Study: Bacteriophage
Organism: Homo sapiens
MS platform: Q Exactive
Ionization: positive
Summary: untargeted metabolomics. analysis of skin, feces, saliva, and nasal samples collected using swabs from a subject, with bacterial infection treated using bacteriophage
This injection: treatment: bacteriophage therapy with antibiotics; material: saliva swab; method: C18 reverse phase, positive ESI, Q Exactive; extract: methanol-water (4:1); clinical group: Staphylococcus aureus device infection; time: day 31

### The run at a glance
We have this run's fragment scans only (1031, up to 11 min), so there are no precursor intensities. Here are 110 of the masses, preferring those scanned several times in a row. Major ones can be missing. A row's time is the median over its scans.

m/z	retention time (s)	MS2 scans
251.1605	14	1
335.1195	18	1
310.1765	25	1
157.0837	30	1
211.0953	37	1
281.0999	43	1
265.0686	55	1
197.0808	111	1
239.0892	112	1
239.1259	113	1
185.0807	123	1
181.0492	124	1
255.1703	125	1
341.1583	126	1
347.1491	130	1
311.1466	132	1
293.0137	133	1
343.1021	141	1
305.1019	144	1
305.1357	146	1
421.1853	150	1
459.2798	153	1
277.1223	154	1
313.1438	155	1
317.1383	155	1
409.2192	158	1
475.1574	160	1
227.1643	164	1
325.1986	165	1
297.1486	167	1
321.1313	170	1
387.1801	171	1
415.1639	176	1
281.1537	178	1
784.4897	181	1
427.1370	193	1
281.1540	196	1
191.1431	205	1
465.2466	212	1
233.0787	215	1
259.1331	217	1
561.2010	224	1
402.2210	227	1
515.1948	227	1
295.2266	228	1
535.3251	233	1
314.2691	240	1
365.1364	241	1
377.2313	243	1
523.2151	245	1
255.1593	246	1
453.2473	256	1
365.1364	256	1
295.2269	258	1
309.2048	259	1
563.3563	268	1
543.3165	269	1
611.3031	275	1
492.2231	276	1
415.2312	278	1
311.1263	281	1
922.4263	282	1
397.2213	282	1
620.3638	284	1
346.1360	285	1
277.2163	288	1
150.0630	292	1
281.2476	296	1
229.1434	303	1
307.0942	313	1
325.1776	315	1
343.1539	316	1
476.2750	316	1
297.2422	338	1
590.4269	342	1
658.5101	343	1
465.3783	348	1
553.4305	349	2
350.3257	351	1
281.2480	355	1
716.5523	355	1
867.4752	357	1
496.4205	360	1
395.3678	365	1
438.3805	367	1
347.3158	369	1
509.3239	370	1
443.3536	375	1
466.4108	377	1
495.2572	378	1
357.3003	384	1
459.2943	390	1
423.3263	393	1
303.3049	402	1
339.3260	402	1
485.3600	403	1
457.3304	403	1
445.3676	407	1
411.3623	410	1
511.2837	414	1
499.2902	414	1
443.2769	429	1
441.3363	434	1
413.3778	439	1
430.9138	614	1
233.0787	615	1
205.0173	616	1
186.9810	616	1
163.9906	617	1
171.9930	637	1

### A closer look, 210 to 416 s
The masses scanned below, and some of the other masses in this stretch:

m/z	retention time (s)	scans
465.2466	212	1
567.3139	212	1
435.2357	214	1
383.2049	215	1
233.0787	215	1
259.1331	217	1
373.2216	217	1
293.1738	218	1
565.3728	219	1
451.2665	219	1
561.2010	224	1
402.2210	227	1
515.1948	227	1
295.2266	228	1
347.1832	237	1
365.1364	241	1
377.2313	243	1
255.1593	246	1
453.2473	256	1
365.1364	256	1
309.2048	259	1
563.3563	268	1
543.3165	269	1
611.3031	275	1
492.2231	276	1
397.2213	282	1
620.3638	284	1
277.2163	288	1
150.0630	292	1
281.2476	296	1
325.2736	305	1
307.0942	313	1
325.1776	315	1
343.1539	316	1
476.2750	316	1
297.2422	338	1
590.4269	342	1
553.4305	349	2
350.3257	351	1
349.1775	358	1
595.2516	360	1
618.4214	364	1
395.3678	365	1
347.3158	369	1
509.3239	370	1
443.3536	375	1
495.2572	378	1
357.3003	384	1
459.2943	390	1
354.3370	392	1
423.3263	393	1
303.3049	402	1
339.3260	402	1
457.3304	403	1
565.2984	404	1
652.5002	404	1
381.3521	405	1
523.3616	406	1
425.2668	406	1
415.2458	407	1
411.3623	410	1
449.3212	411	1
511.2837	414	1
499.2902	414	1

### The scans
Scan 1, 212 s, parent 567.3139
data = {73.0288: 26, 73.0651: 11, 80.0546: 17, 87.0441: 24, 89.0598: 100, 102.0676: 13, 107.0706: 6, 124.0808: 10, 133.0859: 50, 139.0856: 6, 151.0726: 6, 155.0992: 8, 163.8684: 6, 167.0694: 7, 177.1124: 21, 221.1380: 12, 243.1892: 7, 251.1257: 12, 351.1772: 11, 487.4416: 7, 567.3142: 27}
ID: By mass alone: 133.0859 C6H13O3+, 107.0706 C4H11O3+, 89.0598 C4H9O2+, 87.0441 C4H7O2+, 73.0651 C4H9O+, 73.0288 C3H5O2+.

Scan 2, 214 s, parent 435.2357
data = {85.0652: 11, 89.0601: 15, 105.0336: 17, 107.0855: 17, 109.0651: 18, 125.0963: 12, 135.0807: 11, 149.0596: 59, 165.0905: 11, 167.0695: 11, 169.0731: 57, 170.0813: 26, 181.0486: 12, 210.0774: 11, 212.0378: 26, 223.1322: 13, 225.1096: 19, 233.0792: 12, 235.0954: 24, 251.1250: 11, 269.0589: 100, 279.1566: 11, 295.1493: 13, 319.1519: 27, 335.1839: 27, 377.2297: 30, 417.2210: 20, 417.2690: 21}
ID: By mass alone: 170.0813 C8H12NO3+, 135.0807 C9H11O+, 125.0963 C8H13O+, 109.0651 C7H9O+, 107.0855 C8H11+, 89.0601 C4H9O2+, 85.0652 C5H9O+.

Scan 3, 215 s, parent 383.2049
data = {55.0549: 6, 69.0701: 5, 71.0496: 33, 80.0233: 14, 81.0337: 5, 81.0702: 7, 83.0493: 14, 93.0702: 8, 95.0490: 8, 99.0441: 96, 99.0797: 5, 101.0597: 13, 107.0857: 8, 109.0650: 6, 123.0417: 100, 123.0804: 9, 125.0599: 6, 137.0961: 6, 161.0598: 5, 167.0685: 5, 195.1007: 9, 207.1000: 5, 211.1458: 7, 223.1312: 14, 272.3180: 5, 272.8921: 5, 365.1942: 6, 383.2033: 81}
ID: Tentative formulas, best first: C18H32NaO7+, score 0.13. By mass alone: 137.0961 C9H13O+, 125.0599 C7H9O2+, 123.0804 C8H11O+, 109.0650 C7H9O+, 107.0857 C8H11+, 101.0597 C5H9O2+, 99.0441 C5H7O2+, 95.0490 C6H7O+, 93.0702 C7H9+, 83.0493 C5H7O+, 81.0702 C6H9+, 81.0337 C5H5O+, 71.0496 C4H7O+, 69.0701 C5H9+, 55.0549 C4H7+.

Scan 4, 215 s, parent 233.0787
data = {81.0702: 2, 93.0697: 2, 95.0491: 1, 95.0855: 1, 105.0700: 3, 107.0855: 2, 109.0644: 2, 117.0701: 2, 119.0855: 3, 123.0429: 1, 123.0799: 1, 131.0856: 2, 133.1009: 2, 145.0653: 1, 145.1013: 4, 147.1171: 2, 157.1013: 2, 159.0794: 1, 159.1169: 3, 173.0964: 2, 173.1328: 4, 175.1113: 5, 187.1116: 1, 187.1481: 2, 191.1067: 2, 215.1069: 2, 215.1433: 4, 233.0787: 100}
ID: Tentative composition C11H14NaO4+.

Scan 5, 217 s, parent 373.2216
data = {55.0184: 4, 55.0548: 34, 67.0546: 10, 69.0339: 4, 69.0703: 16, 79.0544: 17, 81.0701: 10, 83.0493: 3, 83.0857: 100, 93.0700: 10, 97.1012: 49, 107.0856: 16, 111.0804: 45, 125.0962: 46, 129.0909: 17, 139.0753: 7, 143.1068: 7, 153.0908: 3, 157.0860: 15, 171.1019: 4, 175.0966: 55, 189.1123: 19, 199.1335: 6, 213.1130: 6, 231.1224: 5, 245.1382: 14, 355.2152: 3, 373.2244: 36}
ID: Tentative composition C19H33O7+. Confidence 0.88.
Peak assignments: 55.0184 C3H3O+; 55.0548 C4H7+; 67.0546 C5H7+; 69.0703 C5H9+; 79.0544 C6H7+; 81.0701 C6H9+; 83.0857 C6H11+; 93.0700 C7H9+; 97.1012 C7H13+; 107.0856 C8H11+; 111.0804 C7H11O+; 125.0962 C8H13O+; 129.0909 C7H13O2+; 139.0753 C8H11O2+; 143.1068 C8H15O2+; 157.0860 C8H13O3+; 175.0966 C8H15O4+; 189.1123 C9H17O4+; 199.1335 C11H19O3+; 213.1130 C11H17O4+; 231.1224 C11H19O5+; 245.1382 C12H21O5+; 373.2244 precursor

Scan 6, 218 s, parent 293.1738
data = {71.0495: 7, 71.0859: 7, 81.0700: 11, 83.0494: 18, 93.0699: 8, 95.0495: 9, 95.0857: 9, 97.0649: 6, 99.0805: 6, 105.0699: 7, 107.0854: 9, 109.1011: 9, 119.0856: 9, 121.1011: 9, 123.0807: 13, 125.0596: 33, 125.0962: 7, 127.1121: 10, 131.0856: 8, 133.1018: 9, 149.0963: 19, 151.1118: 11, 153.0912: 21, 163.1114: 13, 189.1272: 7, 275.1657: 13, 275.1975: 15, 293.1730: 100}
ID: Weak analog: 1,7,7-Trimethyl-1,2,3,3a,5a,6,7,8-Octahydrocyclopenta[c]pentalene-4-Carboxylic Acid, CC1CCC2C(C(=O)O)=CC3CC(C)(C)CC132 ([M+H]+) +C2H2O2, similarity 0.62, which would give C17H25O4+. Tentative formulas, best first: C17H25O4+, score 0.82. Under C17H25O4+: assigned ions: 189.1272 C13H17O+, 163.1114 C11H15O+, 153.0912 C9H13O2+, 151.1118 C10H15O+, 149.0963 C10H13O+, 133.1018 C10H13+, 131.0856 C10H11+, 127.1121 C8H15O+, 125.0962 C8H13O+, 125.0596 C7H9O2+, 123.0807 C8H11O+, 121.1011 C9H13+, 119.0856 C9H11+, 109.1011 C8H13+, 107.0854 C8H11+, 105.0699 C8H9+, 99.0805 C6H11O+, 97.0649 C6H9O+, 95.0857 C7H11+, 95.0495 C6H7O+, 93.0699 C7H9+, 83.0494 C5H7O+, 81.0700 C6H9+, 71.0859 C5H11+, 71.0495 C4H7O+.

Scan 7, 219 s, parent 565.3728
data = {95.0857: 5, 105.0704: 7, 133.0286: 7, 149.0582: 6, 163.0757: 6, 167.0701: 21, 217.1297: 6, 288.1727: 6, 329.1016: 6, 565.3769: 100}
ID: By mass alone: 105.0704 C8H9+, 95.0857 C7H11+.

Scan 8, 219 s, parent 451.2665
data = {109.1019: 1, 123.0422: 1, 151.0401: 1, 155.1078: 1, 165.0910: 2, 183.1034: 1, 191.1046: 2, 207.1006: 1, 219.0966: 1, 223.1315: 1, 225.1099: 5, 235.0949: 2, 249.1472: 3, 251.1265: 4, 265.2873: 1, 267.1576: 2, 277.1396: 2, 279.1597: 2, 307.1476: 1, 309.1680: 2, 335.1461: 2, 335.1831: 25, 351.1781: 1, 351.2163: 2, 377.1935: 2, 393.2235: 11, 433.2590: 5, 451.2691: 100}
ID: C23H40NaO7+; most likely C23H40O7 as [M+Na]+. No structure assigned. This scan alone may not settle the call. Confidence 0.81.
Peak assignments: 109.1019 C8H13+; 123.0422 C5H8NaO2+; 151.0401 C8H7O3+; 155.1078 C9H15O2+; 165.0910 C10H13O2+; 191.1046 C10H16NaO2+; 223.1315 C11H20NaO3+; 225.1099 C10H18NaO4+; 235.0949 C11H16NaO4+; 249.1472 C13H22NaO3+; 251.1265 C12H20NaO4+; 267.1576 C13H24NaO4+; 279.1597 C16H23O4+; 309.1680 C15H26NaO5+; 335.1461 C16H24NaO6+; 335.1831 C17H28NaO5+; 351.1781 C17H28NaO6+; 351.2163 C20H31O5+; 377.1935 C19H30NaO6+ (C4H10O lost); 451.2691 precursor

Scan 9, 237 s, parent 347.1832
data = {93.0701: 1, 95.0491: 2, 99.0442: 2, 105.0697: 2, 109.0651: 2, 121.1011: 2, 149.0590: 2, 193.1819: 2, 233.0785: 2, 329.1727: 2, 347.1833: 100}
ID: Composition C18H28NaO5+; not identified further. This ion alone may not settle the call. Confidence 0.93.
Peak assignments: 93.0701 C7H9+; 95.0491 C6H7O+; 99.0442 C5H7O2+; 105.0697 C8H9+; 109.0651 C7H9O+; 121.1011 C9H13+; 149.0590 C9H9O2+; 233.0785 C11H14NaO4+; 329.1727 C18H26NaO4+ (H2O lost); 347.1833 precursor

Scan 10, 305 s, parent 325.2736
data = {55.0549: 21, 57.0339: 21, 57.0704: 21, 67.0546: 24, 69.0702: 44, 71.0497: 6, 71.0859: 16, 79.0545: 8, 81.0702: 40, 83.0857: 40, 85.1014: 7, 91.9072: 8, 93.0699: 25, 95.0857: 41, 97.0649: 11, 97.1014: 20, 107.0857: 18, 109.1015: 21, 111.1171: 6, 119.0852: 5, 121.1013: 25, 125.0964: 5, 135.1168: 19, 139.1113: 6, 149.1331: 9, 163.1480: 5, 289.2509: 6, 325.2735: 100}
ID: Composition C20H37O3+; not identified further. Confidence 1.00. Class: Glycerolipids.
Peak assignments: 55.0549 C4H7+; 57.0339 C3H5O+; 57.0704 C4H9+; 67.0546 C5H7+; 69.0702 C5H9+; 71.0497 C4H7O+; 71.0859 C5H11+; 79.0545 C6H7+; 81.0702 C6H9+; 83.0857 C6H11+; 85.1014 C6H13+; 93.0699 C7H9+; 95.0857 C7H11+; 97.0649 C6H9O+; 97.1014 C7H13+; 107.0857 C8H11+; 109.1015 C8H13+; 111.1171 C8H15+; 119.0852 C9H11+; 121.1013 C9H13+; 125.0964 C8H13O+; 135.1168 C10H15+; 139.1113 C9H15O+; 149.1331 C11H17+; 163.1480 C12H19+; 325.2735 precursor

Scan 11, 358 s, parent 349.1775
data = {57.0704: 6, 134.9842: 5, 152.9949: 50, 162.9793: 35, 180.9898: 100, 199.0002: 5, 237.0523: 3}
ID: Composition C16H30O6P+; not identified further. This ion alone may not settle the call. Confidence 0.91.
Peak assignments: 57.0704 C4H9+; 134.9842 C3H4O4P+; 152.9949 C3H6O5P+; 162.9793 C4H4O5P+; 180.9898 C4H6O6P+

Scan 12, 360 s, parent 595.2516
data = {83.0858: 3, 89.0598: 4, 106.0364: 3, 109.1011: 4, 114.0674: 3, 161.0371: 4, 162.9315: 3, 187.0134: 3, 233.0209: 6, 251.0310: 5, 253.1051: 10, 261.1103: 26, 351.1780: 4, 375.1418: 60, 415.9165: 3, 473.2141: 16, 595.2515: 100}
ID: C31H40NaO10+; most likely C31H40O10 as [M+Na]+. No structure assigned. Confidence 0.94.
Peak assignments: 83.0858 C6H11+; 89.0598 C4H9O2+; 109.1011 C8H13+; 251.0310 C13H8NaO4+; 253.1051 C11H18NaO5+; 261.1103 C13H18NaO4+; 351.1780 C17H28NaO6+; 375.1418 C18H24NaO7+; 473.2141 C24H34NaO8+; 595.2515 precursor

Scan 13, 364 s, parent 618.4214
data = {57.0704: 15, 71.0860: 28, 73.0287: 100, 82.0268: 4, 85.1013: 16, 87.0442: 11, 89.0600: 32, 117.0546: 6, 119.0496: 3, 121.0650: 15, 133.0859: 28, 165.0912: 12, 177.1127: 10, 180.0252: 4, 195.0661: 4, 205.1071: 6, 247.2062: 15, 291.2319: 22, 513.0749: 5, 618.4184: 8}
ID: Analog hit: Nonoxynol-9 | CCCCCCCCCc1ccc(OCCOCCOCCOCCOCCOCCOCCOCCOCCO)cc1 | [M+NH4]+ | delta -16.0313 | -CH4. So [M+NH4]+ of C32H56O10. Treat the relationship as a lead only.
Peak assignments: 57.0704 C4H9+; 71.0860 C5H11+; 73.0287 C3H5O2+; 85.1013 C6H13+; 87.0442 C4H7O2+; 89.0600 C4H9O2+; 117.0546 C5H9O3+; 119.0496 C8H7O+; 121.0650 C8H9O+; 133.0859 C6H13O3+; 165.0912 C10H13O2+; 177.1127 C8H17O4+; 205.1071 C9H17O5+; 247.2062 C17H27O+; 291.2319 C19H31O2+; 618.4184 precursor

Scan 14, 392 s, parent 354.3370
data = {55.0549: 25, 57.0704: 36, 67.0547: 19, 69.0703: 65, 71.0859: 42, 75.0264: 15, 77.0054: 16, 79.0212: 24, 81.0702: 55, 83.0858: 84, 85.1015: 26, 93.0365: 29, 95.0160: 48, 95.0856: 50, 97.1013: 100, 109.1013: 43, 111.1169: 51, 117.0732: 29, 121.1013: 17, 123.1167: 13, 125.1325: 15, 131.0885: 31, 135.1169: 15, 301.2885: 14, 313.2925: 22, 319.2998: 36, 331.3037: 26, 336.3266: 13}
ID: Composition C22H44NO2+; not identified further. Confidence 1.00.
Peak assignments: 55.0549 C4H7+; 57.0704 C4H9+; 67.0547 C5H7+; 69.0703 C5H9+; 71.0859 C5H11+; 81.0702 C6H9+; 83.0858 C6H11+; 85.1015 C6H13+; 95.0856 C7H11+; 97.1013 C7H13+; 109.1013 C8H13+; 111.1169 C8H15+; 121.1013 C9H13+; 123.1167 C9H15+; 125.1325 C9H17+; 135.1169 C10H15+; 301.2885 C22H37+ (2 H2O + NH3 lost); 319.2998 C22H39O+ (H2O + NH3 lost); 336.3266 C22H42NO+ (H2O lost)

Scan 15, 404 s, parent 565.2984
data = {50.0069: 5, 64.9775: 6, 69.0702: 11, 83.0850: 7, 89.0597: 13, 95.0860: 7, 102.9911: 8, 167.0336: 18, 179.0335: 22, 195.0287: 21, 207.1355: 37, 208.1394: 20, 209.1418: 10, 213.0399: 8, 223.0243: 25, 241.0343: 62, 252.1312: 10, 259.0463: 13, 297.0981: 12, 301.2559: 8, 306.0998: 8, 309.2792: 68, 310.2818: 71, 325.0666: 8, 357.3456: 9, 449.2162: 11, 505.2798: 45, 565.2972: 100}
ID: By mass alone: 95.0860 C7H11+, 89.0597 C4H9O2+, 69.0702 C5H9+.

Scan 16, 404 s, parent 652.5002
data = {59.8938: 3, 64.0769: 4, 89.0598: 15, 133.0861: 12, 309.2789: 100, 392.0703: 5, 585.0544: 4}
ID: [M+NH4]+ of C34H66O10; a weak lead is CCCCCCCCC=CCCCCCCCC(=O)OCCOCCOCCOCCOCCOCCOCCOCCO or something close to it. Confidence 0.56. Class: Fatty Acyls.
Peak assignments: 309.2789 C20H37O2+

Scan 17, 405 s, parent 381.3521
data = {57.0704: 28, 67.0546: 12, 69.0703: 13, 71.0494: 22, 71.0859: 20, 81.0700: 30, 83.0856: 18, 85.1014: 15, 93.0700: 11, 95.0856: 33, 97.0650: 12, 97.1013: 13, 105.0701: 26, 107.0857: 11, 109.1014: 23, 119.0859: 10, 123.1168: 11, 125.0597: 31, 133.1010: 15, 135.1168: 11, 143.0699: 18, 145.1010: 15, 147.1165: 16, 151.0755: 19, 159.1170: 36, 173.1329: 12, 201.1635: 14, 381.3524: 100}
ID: C28H45+; most likely C28H48O2 as [M+H-2H2O]+. No structure assigned. Confidence 0.80. Class: Steroids and steroid derivatives.
Peak assignments: 57.0704 C4H9+; 67.0546 C5H7+; 69.0703 C5H9+; 71.0859 C5H11+; 81.0700 C6H9+; 83.0856 C6H11+; 85.1014 C6H13+; 93.0700 C7H9+; 95.0856 C7H11+; 97.1013 C7H13+; 105.0701 C8H9+; 107.0857 C8H11+; 109.1014 C8H13+; 119.0859 C9H11+; 123.1168 C9H15+; 133.1010 C10H13+; 135.1168 C10H15+; 145.1010 C11H13+; 147.1165 C11H15+; 159.1170 C12H15+; 173.1329 C13H17+; 201.1635 C15H21+; 381.3524 precursor

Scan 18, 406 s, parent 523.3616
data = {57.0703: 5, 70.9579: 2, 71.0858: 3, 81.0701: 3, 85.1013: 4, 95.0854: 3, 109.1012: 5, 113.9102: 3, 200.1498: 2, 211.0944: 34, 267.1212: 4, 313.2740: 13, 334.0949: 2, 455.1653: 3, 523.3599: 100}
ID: Tentative composition C28H52NaO7+.
Peak assignments: 57.0703 C4H9+; 71.0858 C5H11+; 81.0701 C6H9+; 85.1013 C6H13+; 95.0854 C7H11+; 109.1012 C8H13+; 211.0944 C9H16NaO4+; 267.1212 C12H20NaO5+; 313.2740 C19H37O3+; 523.3599 precursor

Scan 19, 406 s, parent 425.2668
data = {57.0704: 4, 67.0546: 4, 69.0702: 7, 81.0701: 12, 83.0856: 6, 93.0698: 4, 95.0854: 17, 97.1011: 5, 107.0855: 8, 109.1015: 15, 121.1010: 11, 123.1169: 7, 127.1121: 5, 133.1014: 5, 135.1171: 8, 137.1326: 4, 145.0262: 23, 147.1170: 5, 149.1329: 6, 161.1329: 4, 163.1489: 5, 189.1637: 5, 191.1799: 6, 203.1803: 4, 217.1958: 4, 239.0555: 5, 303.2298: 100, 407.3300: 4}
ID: C25H38NaO4+; most likely C25H38O4 as [M+Na]+. No structure assigned. Confidence 0.77.
Peak assignments: 57.0704 C4H9+; 67.0546 C5H7+; 69.0702 C5H9+; 81.0701 C6H9+; 83.0856 C6H11+; 93.0698 C7H9+; 95.0854 C7H11+; 97.1011 C7H13+; 107.0855 C8H11+; 109.1015 C8H13+; 121.1010 C9H13+; 123.1169 C9H15+; 127.1121 C8H15O+; 133.1014 C10H13+; 135.1171 C10H15+; 137.1326 C10H17+; 145.0262 C7H6NaO2+; 147.1170 C11H15+; 149.1329 C11H17+; 161.1329 C12H17+; 163.1489 C12H19+; 189.1637 C14H21+; 191.1799 C14H23+; 203.1803 C15H23+; 217.1958 C16H25+; 303.2298 C18H32NaO2+

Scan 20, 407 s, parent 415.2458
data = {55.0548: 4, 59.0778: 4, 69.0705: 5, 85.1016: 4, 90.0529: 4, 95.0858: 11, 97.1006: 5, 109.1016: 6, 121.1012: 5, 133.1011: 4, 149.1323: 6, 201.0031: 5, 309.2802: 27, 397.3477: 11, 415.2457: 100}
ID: By mass alone: 149.1323 C11H17+, 133.1011 C10H13+, 121.1012 C9H13+, 109.1016 C8H13+, 95.0858 C7H11+, 85.1016 C6H13+, 55.0548 C4H7+.

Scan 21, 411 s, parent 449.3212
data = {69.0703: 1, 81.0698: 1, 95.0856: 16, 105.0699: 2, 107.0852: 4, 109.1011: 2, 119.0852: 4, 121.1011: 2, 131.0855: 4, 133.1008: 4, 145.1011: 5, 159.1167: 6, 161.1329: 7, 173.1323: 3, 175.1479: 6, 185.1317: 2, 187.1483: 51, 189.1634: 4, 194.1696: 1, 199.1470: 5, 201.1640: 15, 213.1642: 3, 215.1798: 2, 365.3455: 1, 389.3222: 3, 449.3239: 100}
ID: Tentative formulas, best first: C34H41+, score 0.25. By mass alone: 173.1323 C13H17+, 161.1329 C12H17+, 159.1167 C12H15+, 145.1011 C11H13+, 133.1008 C10H13+, 131.0855 C10H11+, 119.0852 C9H11+, 107.0852 C8H11+, 95.0856 C7H11+.

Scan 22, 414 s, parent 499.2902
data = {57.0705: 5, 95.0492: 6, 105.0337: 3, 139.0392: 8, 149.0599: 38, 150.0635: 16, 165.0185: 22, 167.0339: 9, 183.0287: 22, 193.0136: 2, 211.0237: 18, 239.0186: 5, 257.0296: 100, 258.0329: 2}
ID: Tentative formulas, best first: C26H43O9+, score 0.80. Under C26H43O9+: assigned ions: 257.0296 C10H9O8+, 239.0186 C10H7O7+, 211.0237 C9H7O6+, 183.0287 C8H7O5+, 167.0339 C8H7O4+, 165.0185 C8H5O4+, 149.0599 C9H9O2+, 139.0392 C7H7O3+, 95.0492 C6H7O+, 57.0705 C4H9+.

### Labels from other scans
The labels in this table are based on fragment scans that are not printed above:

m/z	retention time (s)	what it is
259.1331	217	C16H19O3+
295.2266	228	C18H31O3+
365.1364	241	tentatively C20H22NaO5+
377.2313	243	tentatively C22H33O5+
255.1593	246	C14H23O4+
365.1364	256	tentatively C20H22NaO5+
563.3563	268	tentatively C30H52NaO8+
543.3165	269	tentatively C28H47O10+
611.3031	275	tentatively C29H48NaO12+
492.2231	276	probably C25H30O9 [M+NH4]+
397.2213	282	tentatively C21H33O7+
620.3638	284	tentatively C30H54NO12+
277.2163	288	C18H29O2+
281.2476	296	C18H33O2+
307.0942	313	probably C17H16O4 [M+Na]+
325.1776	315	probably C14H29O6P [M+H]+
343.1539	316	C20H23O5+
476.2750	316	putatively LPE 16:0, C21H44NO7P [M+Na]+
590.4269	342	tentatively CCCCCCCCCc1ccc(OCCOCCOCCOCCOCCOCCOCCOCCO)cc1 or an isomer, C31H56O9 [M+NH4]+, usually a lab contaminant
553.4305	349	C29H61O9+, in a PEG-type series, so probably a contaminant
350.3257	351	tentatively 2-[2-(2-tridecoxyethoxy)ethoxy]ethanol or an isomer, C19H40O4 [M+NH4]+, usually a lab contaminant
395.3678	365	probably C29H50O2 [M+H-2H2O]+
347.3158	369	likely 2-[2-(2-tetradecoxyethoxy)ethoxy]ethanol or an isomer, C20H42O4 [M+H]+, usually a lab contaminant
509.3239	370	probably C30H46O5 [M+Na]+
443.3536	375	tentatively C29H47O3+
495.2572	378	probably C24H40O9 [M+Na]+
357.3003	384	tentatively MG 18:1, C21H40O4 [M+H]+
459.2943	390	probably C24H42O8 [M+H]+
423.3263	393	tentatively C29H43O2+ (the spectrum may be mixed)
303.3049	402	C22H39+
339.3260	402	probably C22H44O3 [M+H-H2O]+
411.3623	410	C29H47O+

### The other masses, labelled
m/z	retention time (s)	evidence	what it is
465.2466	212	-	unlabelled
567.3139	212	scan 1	unlabelled
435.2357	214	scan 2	unlabelled
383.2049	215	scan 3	unlabelled
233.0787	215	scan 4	tentatively C11H14NaO4+
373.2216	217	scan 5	tentatively C19H33O7+
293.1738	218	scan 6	unlabelled
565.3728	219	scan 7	unlabelled
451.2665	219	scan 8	probably C23H40O7 [M+Na]+
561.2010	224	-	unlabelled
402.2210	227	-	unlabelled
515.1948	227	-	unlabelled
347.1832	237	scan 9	probably C18H28NaO5+
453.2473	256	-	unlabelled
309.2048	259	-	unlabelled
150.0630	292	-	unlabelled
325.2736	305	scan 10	C20H37O3+
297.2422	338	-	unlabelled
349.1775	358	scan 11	probably C16H30O6P+
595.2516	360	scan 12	probably C31H40O10 [M+Na]+
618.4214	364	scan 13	probably C32H56O10 [M+NH4]+
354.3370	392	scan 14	C22H44NO2+
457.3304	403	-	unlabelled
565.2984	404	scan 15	unlabelled
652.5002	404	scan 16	tentatively CCCCCCCCC=CCCCCCCCC(=O)OCCOCCOCCOCCOCCOCCOCCOCCO or an isomer, C34H66O10 [M+NH4]+, usually a lab contaminant
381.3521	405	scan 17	probably C28H48O2 [M+H-2H2O]+
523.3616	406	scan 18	tentatively C28H52NaO7+
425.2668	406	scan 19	probably C25H38O4 [M+Na]+
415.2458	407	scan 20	unlabelled
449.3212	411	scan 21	unlabelled
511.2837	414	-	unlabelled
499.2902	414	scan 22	unlabelled